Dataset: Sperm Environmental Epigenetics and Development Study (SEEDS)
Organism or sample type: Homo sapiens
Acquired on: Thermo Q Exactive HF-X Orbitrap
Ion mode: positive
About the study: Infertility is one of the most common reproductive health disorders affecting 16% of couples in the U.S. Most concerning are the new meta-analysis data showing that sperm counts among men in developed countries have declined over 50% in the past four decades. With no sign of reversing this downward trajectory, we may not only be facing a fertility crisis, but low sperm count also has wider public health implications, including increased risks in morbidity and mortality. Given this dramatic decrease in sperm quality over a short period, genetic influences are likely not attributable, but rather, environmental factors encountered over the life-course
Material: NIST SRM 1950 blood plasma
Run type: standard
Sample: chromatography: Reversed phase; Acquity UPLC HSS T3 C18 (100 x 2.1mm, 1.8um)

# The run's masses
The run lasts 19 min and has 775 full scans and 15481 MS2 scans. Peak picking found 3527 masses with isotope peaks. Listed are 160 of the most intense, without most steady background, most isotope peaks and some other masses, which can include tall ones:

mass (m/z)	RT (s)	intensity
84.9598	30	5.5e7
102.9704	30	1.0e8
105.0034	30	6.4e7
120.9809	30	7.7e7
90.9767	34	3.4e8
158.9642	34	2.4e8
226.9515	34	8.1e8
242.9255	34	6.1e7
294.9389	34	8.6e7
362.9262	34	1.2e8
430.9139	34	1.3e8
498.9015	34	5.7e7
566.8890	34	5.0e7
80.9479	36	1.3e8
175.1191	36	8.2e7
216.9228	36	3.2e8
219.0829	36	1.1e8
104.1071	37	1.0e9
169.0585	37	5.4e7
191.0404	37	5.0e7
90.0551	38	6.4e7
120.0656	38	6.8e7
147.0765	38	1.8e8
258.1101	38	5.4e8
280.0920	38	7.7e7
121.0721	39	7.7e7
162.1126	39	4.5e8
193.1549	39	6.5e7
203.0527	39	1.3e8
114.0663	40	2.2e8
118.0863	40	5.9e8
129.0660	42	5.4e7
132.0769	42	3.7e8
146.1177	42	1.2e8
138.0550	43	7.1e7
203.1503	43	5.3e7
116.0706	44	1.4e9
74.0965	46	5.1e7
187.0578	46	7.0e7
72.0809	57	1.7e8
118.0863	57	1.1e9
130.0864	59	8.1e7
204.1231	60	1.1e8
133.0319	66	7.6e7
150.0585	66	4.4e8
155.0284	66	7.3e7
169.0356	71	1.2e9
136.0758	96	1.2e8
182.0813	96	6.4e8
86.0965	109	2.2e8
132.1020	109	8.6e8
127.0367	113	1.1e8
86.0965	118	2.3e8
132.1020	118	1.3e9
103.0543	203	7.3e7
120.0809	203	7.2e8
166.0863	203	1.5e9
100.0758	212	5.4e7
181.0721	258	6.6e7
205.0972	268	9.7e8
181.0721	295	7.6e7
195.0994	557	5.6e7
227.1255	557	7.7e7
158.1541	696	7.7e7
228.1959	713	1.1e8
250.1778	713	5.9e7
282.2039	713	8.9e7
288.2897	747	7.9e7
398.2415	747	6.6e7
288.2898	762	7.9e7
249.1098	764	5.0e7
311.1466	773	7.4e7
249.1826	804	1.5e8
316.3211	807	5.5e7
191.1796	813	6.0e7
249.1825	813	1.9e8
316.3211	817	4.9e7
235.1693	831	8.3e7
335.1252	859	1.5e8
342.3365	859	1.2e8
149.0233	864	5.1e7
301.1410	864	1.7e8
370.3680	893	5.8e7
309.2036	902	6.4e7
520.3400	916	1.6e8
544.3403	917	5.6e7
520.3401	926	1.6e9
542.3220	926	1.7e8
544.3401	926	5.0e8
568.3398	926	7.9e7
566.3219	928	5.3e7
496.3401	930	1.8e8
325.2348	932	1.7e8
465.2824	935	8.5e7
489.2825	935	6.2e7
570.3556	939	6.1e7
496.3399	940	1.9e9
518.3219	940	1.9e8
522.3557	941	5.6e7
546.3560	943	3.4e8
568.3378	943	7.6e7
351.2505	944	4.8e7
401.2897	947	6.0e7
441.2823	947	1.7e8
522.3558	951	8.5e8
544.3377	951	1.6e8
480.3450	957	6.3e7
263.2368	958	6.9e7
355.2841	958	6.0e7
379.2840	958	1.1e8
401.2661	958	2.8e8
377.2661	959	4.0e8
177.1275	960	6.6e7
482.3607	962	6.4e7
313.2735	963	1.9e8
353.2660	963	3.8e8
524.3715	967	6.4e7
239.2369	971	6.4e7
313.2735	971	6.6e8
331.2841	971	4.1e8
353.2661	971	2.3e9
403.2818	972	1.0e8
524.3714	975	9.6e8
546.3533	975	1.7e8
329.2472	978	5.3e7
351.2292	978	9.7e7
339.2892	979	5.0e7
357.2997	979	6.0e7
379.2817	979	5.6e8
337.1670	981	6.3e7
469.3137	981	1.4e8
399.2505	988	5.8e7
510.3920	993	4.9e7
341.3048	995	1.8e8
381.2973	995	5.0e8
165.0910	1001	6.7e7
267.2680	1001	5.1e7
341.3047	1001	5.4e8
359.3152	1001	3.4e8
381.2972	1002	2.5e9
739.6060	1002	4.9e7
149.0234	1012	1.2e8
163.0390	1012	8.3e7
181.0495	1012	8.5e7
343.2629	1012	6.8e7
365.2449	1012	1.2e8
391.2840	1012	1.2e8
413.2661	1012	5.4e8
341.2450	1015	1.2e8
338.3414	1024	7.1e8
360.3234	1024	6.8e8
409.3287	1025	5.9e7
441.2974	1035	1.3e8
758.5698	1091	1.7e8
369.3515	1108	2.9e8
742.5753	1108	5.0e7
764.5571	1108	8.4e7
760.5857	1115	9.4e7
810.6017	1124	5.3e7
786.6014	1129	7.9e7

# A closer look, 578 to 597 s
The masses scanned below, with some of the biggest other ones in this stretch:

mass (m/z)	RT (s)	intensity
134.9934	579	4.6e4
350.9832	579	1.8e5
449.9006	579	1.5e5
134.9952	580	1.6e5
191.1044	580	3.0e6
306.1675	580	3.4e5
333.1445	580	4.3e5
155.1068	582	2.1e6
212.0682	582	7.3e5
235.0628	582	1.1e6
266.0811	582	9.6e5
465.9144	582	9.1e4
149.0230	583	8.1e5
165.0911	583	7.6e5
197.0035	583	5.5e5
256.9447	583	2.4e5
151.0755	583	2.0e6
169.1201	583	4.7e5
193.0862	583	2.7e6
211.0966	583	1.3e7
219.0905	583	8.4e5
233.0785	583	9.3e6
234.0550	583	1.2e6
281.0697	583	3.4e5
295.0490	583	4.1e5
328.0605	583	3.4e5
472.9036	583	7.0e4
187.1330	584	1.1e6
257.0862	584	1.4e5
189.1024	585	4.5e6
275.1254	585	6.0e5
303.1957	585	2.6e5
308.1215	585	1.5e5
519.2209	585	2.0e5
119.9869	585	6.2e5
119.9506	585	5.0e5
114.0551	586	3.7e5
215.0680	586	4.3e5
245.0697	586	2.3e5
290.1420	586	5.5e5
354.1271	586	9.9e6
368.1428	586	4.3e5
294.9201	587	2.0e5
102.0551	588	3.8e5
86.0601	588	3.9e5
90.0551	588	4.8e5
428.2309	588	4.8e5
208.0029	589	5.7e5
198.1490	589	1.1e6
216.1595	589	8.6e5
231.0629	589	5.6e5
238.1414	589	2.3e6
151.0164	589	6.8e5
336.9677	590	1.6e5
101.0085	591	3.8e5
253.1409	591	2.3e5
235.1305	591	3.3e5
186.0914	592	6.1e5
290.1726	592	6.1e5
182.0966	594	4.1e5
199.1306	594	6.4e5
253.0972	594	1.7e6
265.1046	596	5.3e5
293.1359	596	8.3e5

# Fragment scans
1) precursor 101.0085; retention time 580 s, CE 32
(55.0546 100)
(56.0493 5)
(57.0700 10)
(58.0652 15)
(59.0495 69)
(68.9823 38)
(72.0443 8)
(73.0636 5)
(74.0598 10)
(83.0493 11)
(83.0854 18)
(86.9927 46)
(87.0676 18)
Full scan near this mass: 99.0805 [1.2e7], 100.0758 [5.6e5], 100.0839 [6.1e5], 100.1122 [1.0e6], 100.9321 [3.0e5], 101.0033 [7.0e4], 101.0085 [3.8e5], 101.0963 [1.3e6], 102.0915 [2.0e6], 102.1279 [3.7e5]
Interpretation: Neutral losses: CH4O to 68.9823. No confident formula. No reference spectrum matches. The spectrum may be mixed.

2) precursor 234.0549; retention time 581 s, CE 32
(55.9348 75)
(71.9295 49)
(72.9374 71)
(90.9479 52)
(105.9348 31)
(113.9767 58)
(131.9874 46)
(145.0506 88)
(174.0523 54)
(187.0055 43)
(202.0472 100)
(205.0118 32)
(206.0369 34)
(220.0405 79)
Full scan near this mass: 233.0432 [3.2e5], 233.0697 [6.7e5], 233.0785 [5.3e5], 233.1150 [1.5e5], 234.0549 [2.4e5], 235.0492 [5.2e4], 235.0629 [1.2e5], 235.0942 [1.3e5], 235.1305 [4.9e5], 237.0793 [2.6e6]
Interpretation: Reads as iron adduct ion (FeC8H18O4+).

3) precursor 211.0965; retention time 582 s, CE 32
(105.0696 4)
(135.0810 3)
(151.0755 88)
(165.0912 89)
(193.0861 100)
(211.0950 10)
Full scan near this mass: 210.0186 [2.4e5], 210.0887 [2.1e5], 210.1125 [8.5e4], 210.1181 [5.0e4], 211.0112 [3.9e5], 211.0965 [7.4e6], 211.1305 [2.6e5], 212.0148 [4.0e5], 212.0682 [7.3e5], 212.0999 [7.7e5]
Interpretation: [M+H]+ of C11H14O4; a weak lead is 3-(3,5-dimethoxyphenyl)propanoic acid, COc1cc(CCC(=O)O)cc(OC)c1 or something close to it. Class: Phenylpropanoic acids.
Annotated peaks:
  151.0755 C9H11O2+ (loss of C2H4O2)
  165.0912 C10H13O2+ (loss of CH2O2)
  193.0861 C11H13O3+ (loss of H2O)
  211.0950 C11H15O4+ (precursor)
Candidates for C11H14O4 [M+H]+, with the chance of each:
  3-(3,5-dimethoxyphenyl)propanoic acid, COc1cc(CCC(=O)O)cc(OC)c1: 38%
  not listed: 62%

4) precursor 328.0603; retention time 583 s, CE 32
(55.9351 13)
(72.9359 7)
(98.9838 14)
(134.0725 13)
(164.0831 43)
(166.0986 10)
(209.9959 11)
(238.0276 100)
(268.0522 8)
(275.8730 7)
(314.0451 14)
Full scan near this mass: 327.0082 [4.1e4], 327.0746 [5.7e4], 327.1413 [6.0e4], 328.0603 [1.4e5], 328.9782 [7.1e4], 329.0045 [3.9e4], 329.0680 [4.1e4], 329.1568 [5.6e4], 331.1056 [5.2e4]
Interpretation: Ranked ion formulas (unconfirmed): C14H16Cl2N3O2+, score 0.09. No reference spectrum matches.

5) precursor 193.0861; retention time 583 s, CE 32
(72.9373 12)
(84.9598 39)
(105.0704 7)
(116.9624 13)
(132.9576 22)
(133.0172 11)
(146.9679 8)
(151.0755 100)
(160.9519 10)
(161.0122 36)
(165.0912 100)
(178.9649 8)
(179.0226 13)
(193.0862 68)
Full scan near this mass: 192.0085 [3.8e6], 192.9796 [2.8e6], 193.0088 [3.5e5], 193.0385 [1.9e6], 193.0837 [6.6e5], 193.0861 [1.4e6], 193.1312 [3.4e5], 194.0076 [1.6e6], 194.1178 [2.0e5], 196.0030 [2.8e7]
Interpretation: Elutes with scan 3, and the two masses fit one molecule, C11H14O4, as [M+H]+ there and [M+H-H2O]+ here. Tentatively 3-(3,5-dimethoxyphenyl)propanoic acid, COc1cc(CCC(=O)O)cc(OC)c1 (C11H14O4, [M+H-H2O]+). The spectrum may be mixed.
Annotated peaks:
  105.0704 C8H9+ (loss of C3H4O3)
  151.0755 C9H11O2+ (loss of C2H2O)
  165.0912 C10H13O2+ (loss of CO)
  193.0862 C11H13O3+ (precursor)
Candidates for C11H14O4 [M+H-H2O]+, with the chance of each:
  3-(3,5-dimethoxyphenyl)propanoic acid, COc1cc(CCC(=O)O)cc(OC)c1: 67%
  not listed: 33%

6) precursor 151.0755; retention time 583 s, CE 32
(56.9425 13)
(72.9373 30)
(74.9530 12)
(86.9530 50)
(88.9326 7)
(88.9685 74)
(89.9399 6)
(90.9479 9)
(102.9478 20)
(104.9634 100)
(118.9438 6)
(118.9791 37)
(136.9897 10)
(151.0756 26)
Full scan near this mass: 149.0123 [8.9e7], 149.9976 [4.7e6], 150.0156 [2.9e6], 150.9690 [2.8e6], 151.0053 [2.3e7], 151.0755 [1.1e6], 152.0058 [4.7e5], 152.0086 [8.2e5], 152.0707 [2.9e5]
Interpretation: Appears at about the same time as scan 3, whose fragments include this mass, so it may be a piece formed before the scan. Without that clue: Composition C9H11O2+; not identified further. Possibly formed in the source. Much of the strong signal is not assigned to this ion. The spectrum may be mixed.

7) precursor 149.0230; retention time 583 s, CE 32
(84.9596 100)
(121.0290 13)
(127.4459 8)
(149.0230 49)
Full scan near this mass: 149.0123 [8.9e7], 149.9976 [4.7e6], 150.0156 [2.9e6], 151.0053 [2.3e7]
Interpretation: Composition C8H5O3+; not identified further. Possibly formed in the source. Much of the strong signal is not assigned to this ion. The spectrum may be mixed.

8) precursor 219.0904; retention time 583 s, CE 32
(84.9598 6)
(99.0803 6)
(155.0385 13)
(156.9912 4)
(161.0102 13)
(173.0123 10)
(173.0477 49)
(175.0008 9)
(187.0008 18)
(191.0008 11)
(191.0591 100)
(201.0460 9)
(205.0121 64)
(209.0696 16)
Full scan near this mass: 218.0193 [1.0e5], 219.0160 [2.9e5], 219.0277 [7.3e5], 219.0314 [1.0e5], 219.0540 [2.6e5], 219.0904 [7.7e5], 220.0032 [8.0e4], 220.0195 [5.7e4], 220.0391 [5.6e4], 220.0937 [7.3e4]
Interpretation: Neutral losses: C2H4 to 191.0591, C2H6O to 173.0477. Small ions: 99.0803 C6H11O+. No confident formula. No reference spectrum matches. The spectrum may be mixed.

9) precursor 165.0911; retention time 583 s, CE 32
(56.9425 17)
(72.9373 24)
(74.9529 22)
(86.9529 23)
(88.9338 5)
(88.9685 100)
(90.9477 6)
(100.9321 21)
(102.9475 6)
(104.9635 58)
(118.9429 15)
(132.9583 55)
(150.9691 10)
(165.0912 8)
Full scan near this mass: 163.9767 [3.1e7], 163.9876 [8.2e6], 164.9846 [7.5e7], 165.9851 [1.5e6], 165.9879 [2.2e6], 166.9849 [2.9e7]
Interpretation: Composition C10H13O2+; not identified further. Possibly formed in the source. Much of the strong signal is not assigned to this ion. The spectrum may be mixed.

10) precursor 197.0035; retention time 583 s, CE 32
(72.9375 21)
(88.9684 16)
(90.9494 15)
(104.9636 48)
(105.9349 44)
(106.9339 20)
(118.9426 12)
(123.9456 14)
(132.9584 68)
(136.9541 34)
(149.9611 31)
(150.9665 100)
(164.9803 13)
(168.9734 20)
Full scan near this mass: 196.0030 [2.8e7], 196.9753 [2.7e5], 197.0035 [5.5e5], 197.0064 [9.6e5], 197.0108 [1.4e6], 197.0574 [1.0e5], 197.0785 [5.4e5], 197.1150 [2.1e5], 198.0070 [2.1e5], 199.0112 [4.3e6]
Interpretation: Reads as inorganic or metal-containing ion. The spectrum may be mixed.

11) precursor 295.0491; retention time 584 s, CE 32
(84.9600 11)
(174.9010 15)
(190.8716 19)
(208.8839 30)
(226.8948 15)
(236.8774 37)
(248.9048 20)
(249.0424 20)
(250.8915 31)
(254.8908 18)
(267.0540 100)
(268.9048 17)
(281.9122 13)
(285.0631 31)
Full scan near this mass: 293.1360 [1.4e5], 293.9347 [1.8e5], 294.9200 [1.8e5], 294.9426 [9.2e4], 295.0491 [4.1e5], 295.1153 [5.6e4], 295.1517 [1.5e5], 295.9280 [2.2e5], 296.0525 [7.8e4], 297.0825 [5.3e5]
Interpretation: Reads as inorganic or metal-containing ion. The spectrum may be mixed.

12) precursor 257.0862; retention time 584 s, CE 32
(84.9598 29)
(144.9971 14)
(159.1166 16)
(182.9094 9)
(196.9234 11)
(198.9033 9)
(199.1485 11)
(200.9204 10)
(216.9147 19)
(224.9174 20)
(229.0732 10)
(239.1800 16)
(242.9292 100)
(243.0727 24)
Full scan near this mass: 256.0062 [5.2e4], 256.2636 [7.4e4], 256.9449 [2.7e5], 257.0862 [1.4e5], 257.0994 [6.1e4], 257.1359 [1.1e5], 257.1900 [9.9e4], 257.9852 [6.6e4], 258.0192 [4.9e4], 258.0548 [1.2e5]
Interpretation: No confident formula. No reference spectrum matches. The spectrum may be mixed.

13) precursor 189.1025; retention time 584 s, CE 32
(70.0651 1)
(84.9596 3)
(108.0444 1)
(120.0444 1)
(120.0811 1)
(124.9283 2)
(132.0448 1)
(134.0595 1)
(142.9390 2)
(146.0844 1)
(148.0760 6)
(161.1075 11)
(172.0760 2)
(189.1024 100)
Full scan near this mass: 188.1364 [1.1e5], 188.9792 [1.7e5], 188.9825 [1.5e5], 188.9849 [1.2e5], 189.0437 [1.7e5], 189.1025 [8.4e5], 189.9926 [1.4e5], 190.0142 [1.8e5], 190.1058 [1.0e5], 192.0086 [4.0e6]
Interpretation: Ion formula probably C11H13N2O+. The spectrum may be mixed.
Annotated peaks:
  70.0651 C4H8N+ (loss of C7H5NO)
  108.0444 C6H6NO+ (loss of C5H7N)
  120.0444 C7H6NO+ (loss of C4H7N)
  120.0811 C8H10N+ (loss of C3H3NO)
  132.0448 C8H6NO+ (loss of C3H7N)
  134.0595 C8H8NO+ (loss of C3H5N)
  148.0760 C9H10NO+ (loss of C2H3N)
  161.1075 C10H13N2+ (loss of CO)
  172.0760 C11H10NO+ (loss of NH3)
  189.1024 C11H13N2O+ (precursor)

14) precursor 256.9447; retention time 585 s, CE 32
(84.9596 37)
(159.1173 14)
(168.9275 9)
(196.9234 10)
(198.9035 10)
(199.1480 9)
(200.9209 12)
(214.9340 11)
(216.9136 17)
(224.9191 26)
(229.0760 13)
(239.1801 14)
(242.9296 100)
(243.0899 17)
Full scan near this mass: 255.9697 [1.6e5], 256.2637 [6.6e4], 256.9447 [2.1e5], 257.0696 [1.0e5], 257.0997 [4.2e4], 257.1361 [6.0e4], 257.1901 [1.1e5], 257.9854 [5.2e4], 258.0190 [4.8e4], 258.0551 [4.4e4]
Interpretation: Reads as inorganic or metal-containing ion. The spectrum may be mixed.

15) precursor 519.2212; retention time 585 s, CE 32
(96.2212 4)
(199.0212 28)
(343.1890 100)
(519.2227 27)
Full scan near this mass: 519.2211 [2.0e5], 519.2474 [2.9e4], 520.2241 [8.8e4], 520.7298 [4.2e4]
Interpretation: Likely formula C25H36O10 ([M+Na]+, ion C25H36NaO10+).
Annotated peaks:
  199.0212 C6H8NaO6+
  343.1890 C19H28NaO4+ (loss of C6H8O6)
  519.2227 C25H36NaO10+ (precursor)

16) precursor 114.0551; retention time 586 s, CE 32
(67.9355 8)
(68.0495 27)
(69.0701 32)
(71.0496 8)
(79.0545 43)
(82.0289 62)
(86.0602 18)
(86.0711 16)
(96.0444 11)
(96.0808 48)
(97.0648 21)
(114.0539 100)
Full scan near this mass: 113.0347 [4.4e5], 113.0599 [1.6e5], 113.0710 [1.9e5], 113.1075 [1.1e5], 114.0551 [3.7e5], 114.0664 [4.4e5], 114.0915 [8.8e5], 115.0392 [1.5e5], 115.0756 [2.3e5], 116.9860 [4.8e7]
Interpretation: Likely formula C5H7NO2 ([M+H]+, ion C5H8NO2+). The spectrum may be mixed.

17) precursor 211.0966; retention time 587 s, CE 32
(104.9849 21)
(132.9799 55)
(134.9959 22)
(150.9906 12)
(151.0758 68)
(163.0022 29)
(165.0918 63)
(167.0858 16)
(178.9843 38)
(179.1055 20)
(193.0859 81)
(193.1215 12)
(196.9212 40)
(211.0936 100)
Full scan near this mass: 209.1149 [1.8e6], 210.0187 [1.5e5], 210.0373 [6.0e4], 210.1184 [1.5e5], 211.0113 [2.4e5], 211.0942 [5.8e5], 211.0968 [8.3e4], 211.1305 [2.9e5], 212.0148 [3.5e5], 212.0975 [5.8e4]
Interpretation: Neutral losses: H2O to 193.0859, CH2O2 to 165.0918, C2H4O2 to 151.0758. Ranked ion formulas (unconfirmed): C11H15O4+, score 0.88. If right, neutral C11H14O4, [M+H]+. If C11H15O4+: assigned product ions: 193.0859 C11H13O3+, 165.0918 C10H13O2+, 151.0758 C9H11O2+. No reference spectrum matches. The spectrum may be mixed.

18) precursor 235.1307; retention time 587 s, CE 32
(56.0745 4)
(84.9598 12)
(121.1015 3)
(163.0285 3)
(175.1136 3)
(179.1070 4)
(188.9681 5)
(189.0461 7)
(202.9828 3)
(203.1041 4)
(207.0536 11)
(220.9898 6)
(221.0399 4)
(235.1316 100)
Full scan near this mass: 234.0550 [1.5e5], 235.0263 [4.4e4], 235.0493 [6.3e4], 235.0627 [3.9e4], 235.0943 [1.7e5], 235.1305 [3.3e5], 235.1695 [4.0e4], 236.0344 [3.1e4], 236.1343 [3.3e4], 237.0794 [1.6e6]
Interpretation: Composition C12H20NaO3+; not identified further. This ion alone may not settle the call. The spectrum may be mixed.

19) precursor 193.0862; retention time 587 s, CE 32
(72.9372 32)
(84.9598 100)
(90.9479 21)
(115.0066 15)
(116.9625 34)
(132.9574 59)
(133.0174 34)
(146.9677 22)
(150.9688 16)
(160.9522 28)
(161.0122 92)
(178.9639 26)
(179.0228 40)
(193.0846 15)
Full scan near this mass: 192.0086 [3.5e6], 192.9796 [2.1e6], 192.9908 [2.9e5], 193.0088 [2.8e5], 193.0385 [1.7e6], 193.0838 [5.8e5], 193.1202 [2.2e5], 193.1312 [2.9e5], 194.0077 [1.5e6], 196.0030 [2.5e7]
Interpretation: Elutes with scan 3, and together they fit one molecule, C11H14O4, as [M+H]+ there and [M+H-H2O]+ here. That would make the ion C11H13O3+.

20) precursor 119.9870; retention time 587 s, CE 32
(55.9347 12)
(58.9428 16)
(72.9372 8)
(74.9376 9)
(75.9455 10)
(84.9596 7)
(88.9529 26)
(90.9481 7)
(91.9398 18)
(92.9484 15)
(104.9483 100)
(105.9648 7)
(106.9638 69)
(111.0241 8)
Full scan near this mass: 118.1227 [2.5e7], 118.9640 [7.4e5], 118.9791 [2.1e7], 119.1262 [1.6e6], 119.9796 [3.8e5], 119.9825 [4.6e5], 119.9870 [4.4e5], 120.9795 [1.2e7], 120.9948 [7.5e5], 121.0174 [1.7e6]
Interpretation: Reads as inorganic or metal-containing ion. The spectrum may be mixed.

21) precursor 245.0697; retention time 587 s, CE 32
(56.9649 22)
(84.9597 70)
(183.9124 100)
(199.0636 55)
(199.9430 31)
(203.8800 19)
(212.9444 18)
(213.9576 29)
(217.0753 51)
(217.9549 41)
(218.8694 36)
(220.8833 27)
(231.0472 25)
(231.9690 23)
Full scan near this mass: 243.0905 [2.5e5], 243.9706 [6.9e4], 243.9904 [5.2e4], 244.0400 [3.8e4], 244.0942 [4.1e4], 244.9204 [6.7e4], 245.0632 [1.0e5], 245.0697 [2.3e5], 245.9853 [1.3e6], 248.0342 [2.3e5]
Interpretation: Neutral losses: CO to 217.0753, CH2O2 to 199.0636. No confident formula. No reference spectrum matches.

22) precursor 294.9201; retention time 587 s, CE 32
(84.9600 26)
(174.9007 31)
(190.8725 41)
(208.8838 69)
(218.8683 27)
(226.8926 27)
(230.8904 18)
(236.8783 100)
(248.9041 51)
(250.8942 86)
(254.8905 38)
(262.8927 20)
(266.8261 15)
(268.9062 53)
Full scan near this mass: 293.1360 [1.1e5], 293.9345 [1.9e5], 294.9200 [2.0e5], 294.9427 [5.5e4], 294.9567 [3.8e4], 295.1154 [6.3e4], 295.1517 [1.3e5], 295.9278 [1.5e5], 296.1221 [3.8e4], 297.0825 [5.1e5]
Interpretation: Reads as inorganic or metal-containing ion. The spectrum may be mixed.

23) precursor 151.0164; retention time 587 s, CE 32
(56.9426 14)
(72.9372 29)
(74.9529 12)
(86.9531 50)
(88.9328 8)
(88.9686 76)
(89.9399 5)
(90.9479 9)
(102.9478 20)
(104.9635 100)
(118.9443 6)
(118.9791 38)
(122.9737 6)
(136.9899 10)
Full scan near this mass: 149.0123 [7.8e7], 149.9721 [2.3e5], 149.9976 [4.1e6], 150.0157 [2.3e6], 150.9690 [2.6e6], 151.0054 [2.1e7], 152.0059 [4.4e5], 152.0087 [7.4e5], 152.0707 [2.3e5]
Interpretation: Reads as inorganic or metal-containing ion. The spectrum may be mixed.

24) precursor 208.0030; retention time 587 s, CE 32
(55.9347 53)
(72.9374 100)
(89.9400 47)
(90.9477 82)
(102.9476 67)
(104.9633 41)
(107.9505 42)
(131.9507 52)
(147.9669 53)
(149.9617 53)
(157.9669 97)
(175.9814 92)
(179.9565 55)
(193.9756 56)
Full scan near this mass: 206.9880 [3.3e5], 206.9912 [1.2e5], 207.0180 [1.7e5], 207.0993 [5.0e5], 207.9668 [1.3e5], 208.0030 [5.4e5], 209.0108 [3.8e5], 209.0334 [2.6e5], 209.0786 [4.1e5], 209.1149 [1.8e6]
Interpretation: Reads as inorganic or metal-containing ion.

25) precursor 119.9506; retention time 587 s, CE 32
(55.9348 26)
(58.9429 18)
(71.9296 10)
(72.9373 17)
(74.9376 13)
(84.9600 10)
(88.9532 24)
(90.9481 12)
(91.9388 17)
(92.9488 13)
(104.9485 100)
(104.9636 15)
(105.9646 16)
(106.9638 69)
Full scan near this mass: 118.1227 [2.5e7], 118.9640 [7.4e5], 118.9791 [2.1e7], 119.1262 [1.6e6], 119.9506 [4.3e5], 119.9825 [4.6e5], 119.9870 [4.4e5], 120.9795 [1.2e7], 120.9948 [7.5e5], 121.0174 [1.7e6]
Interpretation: Reads as inorganic or metal-containing ion. The spectrum may be mixed.

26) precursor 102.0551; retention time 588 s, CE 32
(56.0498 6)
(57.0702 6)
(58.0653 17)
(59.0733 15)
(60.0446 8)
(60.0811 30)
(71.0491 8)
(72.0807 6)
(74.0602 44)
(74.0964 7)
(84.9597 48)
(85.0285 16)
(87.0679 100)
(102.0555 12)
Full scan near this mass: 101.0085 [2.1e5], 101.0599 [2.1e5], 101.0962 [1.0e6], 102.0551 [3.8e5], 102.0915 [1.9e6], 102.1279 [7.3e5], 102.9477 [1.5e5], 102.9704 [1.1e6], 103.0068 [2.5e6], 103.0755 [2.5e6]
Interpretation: Likely formula C4H7NO2 ([M+H]+, ion C4H8NO2+). The spectrum may be mixed.

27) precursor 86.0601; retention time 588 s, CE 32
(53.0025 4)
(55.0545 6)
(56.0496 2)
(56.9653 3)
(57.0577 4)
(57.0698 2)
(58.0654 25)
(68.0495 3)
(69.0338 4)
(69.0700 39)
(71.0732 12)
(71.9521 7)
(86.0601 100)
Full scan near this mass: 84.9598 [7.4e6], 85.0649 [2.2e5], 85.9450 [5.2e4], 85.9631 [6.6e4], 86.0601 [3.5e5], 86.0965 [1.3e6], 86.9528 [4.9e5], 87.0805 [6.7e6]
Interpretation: Likely formula C4H7NO ([M+H]+, ion C4H8NO+). The spectrum may be mixed.

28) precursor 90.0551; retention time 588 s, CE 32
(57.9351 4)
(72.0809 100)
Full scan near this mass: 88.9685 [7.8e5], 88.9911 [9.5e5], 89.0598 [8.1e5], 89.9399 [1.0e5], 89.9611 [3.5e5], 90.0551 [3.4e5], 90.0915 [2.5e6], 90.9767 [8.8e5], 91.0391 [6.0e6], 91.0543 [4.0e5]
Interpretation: Ion formula probably C3H8NO2+. Much of the strong signal is not assigned to this ion. The spectrum may be mixed.

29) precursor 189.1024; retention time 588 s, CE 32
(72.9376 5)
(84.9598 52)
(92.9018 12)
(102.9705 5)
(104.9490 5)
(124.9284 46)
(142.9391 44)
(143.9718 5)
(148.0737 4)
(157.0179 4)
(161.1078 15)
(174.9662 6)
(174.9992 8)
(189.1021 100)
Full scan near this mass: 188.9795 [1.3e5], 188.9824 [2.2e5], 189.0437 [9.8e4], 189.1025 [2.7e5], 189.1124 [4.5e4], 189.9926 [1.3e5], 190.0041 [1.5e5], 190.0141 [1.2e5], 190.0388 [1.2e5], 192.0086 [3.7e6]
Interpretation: Small ions: 161.1078 C10H13N2+. No confident formula. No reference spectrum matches. The spectrum may be mixed.

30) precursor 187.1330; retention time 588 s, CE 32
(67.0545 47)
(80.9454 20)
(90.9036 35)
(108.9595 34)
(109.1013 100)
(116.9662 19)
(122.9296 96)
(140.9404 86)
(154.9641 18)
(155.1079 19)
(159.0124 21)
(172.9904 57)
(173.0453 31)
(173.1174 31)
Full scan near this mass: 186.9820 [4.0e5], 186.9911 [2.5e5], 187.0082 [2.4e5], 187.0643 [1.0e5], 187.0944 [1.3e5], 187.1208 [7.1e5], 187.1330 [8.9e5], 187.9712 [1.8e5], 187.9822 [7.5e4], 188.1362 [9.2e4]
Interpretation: Ion formula probably C10H19O3+. The call may need more than this one scan. Much of the strong signal is not assigned to this ion. The spectrum may be mixed.

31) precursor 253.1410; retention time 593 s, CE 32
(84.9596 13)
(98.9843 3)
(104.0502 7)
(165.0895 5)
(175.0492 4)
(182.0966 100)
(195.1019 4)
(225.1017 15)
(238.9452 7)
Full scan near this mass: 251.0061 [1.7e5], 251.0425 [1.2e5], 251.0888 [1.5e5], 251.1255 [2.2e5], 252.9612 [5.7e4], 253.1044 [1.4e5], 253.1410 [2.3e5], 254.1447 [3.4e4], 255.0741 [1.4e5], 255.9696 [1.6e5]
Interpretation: Reads as inorganic or metal-containing ion. This scan alone may not settle the call.

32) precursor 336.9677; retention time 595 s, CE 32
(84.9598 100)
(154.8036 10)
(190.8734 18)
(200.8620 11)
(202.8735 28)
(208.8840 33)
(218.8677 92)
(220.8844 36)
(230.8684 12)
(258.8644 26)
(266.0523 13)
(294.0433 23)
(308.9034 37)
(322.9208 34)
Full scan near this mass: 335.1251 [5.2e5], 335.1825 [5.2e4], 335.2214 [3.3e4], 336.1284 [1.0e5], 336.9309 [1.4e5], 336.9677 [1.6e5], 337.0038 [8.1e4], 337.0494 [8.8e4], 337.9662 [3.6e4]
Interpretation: Reads as inorganic or metal-containing ion. The spectrum may be mixed.

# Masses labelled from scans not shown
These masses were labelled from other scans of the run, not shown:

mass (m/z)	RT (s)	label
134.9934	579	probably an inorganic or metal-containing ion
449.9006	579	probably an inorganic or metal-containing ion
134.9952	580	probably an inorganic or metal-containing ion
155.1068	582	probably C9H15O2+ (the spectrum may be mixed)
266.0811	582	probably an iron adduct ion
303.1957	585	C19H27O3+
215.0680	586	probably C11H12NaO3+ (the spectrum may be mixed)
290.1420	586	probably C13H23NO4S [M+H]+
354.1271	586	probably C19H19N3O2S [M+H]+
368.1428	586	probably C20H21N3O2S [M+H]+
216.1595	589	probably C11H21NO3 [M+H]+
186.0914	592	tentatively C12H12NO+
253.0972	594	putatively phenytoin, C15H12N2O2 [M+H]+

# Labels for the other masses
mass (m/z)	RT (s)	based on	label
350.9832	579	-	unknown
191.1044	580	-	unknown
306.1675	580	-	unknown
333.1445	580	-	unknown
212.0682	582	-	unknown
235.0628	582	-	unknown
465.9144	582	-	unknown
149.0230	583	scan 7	probably C8H5O3+ (the spectrum may be mixed)
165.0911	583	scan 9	probably C10H13O2+ (the spectrum may be mixed)
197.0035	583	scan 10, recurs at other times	probably an inorganic or metal-containing ion (perhaps background, or a peak's tail)
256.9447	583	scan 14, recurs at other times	probably an inorganic or metal-containing ion (perhaps background, or a peak's tail)
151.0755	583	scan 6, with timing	C9H11O2+, probably an in-source fragment of the molecule that gives 211.0966 (tentatively 3-(3,5-dimethoxyphenyl)propanoic acid or an isomer)
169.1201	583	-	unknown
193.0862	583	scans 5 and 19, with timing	probably [M+H-H2O]+ of the molecule that gives 211.0966 (tentatively 3-(3,5-dimethoxyphenyl)propanoic acid or an isomer)
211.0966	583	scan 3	tentatively 3-(3,5-dimethoxyphenyl)propanoic acid or an isomer, C11H14O4 [M+H]+
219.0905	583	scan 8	unknown
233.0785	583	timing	probably [M+Na]+ of the molecule that gives 211.0966 (tentatively 3-(3,5-dimethoxyphenyl)propanoic acid or an isomer)
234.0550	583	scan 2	probably an iron adduct ion
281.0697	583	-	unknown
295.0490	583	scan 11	probably an inorganic or metal-containing ion
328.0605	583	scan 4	unknown
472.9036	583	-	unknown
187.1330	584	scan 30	tentatively C10H19O3+ (the spectrum may be mixed)
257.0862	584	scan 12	unknown
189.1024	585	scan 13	tentatively C11H13N2O+ (the spectrum may be mixed)
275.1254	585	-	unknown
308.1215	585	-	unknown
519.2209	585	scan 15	probably C25H36O10 [M+Na]+
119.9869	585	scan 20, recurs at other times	probably an inorganic or metal-containing ion (perhaps background, or a peak's tail)
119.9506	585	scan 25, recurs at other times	probably an inorganic or metal-containing ion (perhaps background, or a peak's tail)
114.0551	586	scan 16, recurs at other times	probably C5H7NO2 [M+H]+ (the spectrum may be mixed) (perhaps background, or a peak's tail)
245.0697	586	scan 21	unknown
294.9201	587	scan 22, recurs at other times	probably an inorganic or metal-containing ion (perhaps background, or a peak's tail)
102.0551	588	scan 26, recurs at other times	probably C4H7NO2 [M+H]+ (the spectrum may be mixed) (perhaps background, or a peak's tail)
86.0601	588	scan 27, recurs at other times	probably C4H7NO [M+H]+ (the spectrum may be mixed) (perhaps background, or a peak's tail)
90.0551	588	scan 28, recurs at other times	tentatively C3H8NO2+ (the spectrum may be mixed) (perhaps background, or a peak's tail)
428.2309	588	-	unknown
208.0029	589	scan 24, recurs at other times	probably an inorganic or metal-containing ion (perhaps background, or a peak's tail)
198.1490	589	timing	probably [M+H-H2O]+ of the molecule that gives 216.1595 (C11H21NO3)
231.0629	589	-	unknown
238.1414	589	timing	probably [M+Na]+ of the molecule that gives 216.1595 (C11H21NO3)
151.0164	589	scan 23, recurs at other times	probably an inorganic or metal-containing ion (perhaps background, or a peak's tail)
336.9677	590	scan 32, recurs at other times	probably an inorganic or metal-containing ion (perhaps background, or a peak's tail)
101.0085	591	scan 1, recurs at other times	unknown (perhaps background, or a peak's tail)
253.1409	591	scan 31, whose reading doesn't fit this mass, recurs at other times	unknown (perhaps background, or a peak's tail)
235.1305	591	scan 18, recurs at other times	probably C12H20NaO3+ (the spectrum may be mixed) (perhaps background, or a peak's tail)
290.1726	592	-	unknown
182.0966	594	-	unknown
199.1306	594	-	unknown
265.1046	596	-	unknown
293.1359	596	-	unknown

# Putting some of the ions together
- At 583 s, 4 masses probably come from one molecule, tentatively 3-(3,5-dimethoxyphenyl)propanoic acid or an isomer (C11H14O4): 211.0966 [M+H]+, 233.0785 [M+Na]+, 193.0862 [M+H-H2O]+ and 151.0755 fragment.
- At 589 s, 3 masses probably come from one molecule, C11H21NO3: 216.1595 [M+H]+, 238.1414 [M+Na]+ and 198.1490 [M+H-H2O]+.